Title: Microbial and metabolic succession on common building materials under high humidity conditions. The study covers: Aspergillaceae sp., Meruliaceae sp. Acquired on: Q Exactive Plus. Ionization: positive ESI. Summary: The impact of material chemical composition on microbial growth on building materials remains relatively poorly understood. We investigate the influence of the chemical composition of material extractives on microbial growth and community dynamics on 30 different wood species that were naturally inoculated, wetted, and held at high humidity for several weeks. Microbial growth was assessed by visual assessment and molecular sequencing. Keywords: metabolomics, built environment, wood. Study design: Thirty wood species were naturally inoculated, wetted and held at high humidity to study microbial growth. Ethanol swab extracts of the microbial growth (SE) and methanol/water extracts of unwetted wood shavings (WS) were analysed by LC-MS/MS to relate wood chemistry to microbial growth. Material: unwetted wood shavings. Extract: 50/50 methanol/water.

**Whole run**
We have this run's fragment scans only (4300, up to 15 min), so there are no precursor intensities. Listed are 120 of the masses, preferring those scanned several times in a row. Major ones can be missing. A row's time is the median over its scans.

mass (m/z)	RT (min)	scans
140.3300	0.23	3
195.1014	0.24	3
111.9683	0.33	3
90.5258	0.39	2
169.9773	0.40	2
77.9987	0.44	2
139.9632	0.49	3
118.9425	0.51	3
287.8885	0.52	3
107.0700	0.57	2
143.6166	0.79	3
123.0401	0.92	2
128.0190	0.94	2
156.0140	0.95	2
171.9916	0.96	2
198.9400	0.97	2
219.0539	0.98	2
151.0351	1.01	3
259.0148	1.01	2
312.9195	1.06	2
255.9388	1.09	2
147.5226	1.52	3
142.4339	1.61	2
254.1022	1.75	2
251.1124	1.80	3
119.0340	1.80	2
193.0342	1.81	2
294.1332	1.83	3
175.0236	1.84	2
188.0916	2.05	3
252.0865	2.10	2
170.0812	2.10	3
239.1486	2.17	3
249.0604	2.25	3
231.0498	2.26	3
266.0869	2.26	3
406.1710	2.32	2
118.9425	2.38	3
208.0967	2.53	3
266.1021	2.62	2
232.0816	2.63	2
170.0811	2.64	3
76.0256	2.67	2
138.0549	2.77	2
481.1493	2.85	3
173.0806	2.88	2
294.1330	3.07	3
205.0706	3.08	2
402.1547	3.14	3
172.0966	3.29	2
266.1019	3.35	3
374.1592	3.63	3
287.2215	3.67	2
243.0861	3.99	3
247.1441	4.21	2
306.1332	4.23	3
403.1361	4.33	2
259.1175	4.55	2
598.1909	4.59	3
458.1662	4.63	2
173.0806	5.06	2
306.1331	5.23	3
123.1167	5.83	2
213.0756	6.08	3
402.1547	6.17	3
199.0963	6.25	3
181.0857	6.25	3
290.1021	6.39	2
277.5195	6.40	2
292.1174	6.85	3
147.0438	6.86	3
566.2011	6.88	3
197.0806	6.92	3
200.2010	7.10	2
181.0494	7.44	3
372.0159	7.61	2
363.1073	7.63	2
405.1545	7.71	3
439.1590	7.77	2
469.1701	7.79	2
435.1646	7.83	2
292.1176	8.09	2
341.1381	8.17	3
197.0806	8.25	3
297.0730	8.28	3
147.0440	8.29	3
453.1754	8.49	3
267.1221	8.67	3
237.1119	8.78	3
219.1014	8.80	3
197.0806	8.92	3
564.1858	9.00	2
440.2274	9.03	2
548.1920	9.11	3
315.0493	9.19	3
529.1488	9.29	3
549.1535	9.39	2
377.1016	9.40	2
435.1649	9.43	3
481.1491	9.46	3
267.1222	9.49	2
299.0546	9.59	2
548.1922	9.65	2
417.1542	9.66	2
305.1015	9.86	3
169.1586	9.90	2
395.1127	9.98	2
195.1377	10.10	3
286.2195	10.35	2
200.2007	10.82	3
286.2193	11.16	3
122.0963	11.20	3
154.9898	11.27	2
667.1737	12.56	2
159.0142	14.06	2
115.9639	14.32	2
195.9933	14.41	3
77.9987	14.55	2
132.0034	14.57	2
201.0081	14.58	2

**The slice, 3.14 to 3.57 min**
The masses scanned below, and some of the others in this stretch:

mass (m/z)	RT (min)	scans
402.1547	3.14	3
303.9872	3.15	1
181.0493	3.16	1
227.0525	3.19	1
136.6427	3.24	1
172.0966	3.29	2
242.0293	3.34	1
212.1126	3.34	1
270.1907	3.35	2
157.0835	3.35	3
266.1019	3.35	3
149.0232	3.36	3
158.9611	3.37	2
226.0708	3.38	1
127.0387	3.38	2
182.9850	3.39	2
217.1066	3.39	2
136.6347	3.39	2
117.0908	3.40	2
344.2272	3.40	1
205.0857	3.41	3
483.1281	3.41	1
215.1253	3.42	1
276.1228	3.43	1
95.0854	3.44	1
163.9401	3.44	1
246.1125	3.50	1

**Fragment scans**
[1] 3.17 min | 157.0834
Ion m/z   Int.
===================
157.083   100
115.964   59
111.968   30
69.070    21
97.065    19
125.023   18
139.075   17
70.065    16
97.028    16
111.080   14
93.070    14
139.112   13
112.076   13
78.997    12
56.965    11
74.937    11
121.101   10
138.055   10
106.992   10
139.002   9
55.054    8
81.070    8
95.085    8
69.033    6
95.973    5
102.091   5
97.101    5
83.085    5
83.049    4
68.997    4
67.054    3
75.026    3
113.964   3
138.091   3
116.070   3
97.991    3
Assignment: Low-mass fragments fit 116.070 C5H10NO2+, 112.076 C6H10NO+, 97.028 C5H5O2+, 95.085 C7H11+, 83.049 C5H7O+. Formula: undetermined. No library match.

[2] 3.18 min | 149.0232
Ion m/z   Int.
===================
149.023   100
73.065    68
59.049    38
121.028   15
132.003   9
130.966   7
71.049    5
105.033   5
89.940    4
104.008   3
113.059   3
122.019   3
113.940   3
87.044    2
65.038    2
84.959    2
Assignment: Neutral losses: CO to 121.028. Best ion formula, uncertain: C8H5O3+. This ion alone may not settle the call.

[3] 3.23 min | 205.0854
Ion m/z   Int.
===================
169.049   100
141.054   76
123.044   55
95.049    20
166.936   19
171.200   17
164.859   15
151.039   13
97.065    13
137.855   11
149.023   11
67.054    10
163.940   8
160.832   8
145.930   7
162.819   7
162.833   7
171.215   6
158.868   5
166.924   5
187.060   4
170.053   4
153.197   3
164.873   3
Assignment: Neutral losses: C4H8 to 149.023. Best ion formula, uncertain: C12H13O3+. This scan alone may not settle the call.
Candidates, with the chance of each:
Monobutyl phthalate, CCCCOC(=O)c1ccccc1C(=O)O as [M+H-H2O]+ (0.07)
2-(2-oxohex-5-enyl)cyclohexa-2,5-diene-1,4-dione, C=CCCC(=O)CC1=CC(=O)C=CC1=O as [M+H]+ (0.04)
not listed (0.89)

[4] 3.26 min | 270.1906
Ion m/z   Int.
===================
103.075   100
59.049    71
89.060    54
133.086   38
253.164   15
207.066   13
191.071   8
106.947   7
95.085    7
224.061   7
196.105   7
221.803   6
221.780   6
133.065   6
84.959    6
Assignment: Neutral losses: NH3 to 253.164. Fragment formulas: 133.086 C6H13O3+, 103.075 C5H11O2+, 89.060 C4H9O2+, 59.049 C3H7O+. Likely 2,5,8,11,14-Pentaoxahexadecan-16-ol, COCCOCCOCCOCCOCCO (C11H24O6, [M+NH4]+).
Candidates for C11H24O6 [M+NH4]+, with the chance of each:
2,5,8,11,14-Pentaoxahexadecan-16-ol, COCCOCCOCCOCCOCCO (0.88)
not listed (0.12)

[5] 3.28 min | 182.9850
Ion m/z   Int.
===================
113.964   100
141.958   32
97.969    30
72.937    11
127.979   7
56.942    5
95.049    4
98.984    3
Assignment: Likely inorganic or metal-containing ion.

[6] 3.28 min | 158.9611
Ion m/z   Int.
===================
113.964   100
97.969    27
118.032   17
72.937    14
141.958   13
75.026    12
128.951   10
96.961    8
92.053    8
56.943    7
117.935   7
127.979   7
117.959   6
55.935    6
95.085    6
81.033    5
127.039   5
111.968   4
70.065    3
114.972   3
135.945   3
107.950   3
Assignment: Likely inorganic or metal-containing ion.

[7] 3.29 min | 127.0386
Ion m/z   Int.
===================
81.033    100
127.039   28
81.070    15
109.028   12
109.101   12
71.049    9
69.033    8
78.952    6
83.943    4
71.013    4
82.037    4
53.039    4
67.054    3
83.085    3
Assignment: Fragment formulas: 109.028 C6H5O2+, 81.033 C5H5O+, 71.049 C4H7O+, 71.013 C3H3O2+, 69.033 C4H5O+. Ion formula C6H7O3+; adduct and structure open.

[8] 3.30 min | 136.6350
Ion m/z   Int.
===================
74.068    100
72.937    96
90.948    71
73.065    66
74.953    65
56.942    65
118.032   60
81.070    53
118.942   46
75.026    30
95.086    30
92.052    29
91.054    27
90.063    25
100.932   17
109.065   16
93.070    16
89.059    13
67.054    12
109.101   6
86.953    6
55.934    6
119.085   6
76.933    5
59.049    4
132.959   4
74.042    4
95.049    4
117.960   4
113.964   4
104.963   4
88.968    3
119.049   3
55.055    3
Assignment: Formula: undetermined. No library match.

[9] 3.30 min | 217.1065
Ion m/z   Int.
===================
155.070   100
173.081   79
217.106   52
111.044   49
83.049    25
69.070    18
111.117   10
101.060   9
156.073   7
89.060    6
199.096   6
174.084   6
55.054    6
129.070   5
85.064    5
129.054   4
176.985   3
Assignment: Assigned ions: 173.081 C8H13O4+, 155.070 C8H11O3+, 111.044 C6H7O2+, 83.049 C5H7O+. Ion formula C10H17O5+; adduct and structure open.

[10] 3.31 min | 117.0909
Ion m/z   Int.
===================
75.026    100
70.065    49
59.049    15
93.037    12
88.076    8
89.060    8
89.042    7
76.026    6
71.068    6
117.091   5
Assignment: Low-mass fragments fit 89.060 C4H9O2+, 88.076 C4H10NO+, 70.065 C4H8N+, 59.049 C3H7O+. Formula: undetermined. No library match.

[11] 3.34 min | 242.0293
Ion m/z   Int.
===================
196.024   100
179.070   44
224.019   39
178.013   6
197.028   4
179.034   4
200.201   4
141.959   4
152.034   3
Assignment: Neutral losses: H2O to 224.019, CH2O2 to 196.024. Formula: undetermined. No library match.

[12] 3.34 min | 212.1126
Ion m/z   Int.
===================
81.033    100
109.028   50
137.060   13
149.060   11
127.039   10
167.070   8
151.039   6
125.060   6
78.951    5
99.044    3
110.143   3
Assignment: Fragment formulas: 127.039 C6H7O3+, 109.028 C6H5O2+, 81.033 C5H5O+. [M+NH4]+ of C7H14O6; probably Quebrachitol, COC1C(O)C(O)C(O)C(O)C1O or a near isomer.
Candidates for C7H14O6 [M+NH4]+, with the chance of each:
Quebrachitol, COC1C(O)C(O)C(O)C(O)C1O (0.36)
5-(hydroperoxymethyl)cyclohexane-1,2,3,5-tetrol, OOCC1(O)CC(O)C(O)C(O)C1 (0.06)
not listed (0.58)

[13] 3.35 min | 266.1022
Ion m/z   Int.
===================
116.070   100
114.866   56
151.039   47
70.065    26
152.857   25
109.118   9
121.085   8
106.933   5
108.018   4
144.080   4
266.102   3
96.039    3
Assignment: Peaks explained: 151.039 C8H7O3+, 116.070 C5H10NO2+, 70.065 C4H8N+. Best ion formula, uncertain: C13H16NO5+.

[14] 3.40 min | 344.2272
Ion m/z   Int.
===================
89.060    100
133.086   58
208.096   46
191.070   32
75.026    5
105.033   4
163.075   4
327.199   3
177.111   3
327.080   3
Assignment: Assigned product ions: 133.086 C6H13O3+, 89.060 C4H9O2+. Likely heptaethylene glycol, OCCOCCOCCOCCOCCOCCOCCO (C14H30O8, [M+NH4]+). Likely class: Organooxygen compounds.
Candidates for C14H30O8 [M+NH4]+, with the chance of each:
heptaethylene glycol, OCCOCCOCCOCCOCCOCCOCCO (0.89)
not listed (0.11)

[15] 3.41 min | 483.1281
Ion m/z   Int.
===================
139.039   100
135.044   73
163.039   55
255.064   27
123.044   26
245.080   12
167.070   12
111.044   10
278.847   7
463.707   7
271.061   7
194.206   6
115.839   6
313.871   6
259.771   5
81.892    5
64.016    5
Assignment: Assigned product ions: 255.064 C15H11O4+, 245.080 C14H13O4+, 163.039 C9H7O3+, 139.039 C7H7O3+, 135.044 C8H7O2+, 123.044 C7H7O2+. The ion is best explained as C25H23O10+.

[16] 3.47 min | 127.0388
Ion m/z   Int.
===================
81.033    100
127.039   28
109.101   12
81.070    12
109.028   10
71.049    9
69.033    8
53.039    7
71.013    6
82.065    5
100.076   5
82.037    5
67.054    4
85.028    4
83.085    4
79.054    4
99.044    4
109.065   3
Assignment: Peaks explained: 109.028 C6H5O2+, 81.033 C5H5O+, 71.049 C4H7O+, 69.033 C4H5O+. Ion formula C6H7O3+; adduct and structure open.

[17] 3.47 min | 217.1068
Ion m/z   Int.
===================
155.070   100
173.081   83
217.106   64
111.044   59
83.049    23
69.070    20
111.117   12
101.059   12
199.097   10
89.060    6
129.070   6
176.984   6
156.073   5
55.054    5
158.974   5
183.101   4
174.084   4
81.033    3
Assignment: Fragment formulas: 173.081 C8H13O4+, 155.070 C8H11O3+, 111.044 C6H7O2+. Ion formula C10H17O5+; adduct and structure open.

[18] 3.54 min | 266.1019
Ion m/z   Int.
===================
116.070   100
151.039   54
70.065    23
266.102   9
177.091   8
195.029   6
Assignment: Fragment formulas: 195.029 C9H7O5+, 177.091 C11H13O2+, 151.039 C8H7O3+, 116.070 C5H10NO2+, 70.065 C4H8N+. C13H16NO5+; most likely C13H15NO5 as [M+H]+. No structure assigned.
Candidates for C13H15NO5 [M+H]+, with the chance of each:
1-(2-hydroxy-5-methoxybenzoyl)pyrrolidine-2-carboxylic acid, COc1ccc(O)c(C(=O)N2CCCC2C(=O)O)c1 (0.12)
not listed (0.88)

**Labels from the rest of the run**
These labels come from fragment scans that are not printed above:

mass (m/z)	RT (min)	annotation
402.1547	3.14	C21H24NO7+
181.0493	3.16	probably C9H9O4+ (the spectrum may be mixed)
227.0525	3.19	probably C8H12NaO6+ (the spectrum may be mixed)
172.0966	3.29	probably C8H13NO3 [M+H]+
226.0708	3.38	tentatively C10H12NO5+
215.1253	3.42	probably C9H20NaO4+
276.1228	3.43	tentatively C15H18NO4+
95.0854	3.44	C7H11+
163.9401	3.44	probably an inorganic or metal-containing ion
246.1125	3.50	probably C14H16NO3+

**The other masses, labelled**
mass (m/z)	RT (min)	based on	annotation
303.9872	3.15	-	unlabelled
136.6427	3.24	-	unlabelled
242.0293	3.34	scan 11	unlabelled
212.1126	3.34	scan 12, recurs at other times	likely Quebrachitol or an isomer, C7H14O6 [M+NH4]+ (perhaps background, or a peak's tail)
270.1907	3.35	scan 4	likely 2,5,8,11,14-Pentaoxahexadecan-16-ol, C11H24O6 [M+NH4]+, usually a lab contaminant
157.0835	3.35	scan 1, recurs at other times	unlabelled (perhaps background, or a peak's tail)
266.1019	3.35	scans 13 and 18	probably C13H15NO5 [M+H]+
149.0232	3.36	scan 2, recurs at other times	tentatively C8H5O3+ (perhaps background, or a peak's tail)
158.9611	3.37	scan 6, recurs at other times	probably an inorganic or metal-containing ion (perhaps background, or a peak's tail)
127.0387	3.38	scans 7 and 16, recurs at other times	C6H7O3+ (perhaps background, or a peak's tail)
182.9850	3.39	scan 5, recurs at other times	probably an inorganic or metal-containing ion (perhaps background, or a peak's tail)
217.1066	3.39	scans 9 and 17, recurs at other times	C10H17O5+ (perhaps background, or a peak's tail)
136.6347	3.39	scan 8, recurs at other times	unlabelled (perhaps background, or a peak's tail)
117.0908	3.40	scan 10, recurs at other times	unlabelled (perhaps background, or a peak's tail)
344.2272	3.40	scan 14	likely heptaethylene glycol, C14H30O8 [M+NH4]+, usually a lab contaminant
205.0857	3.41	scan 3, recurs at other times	tentatively C12H13O3+ (perhaps background, or a peak's tail)
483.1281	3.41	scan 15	C25H23O10+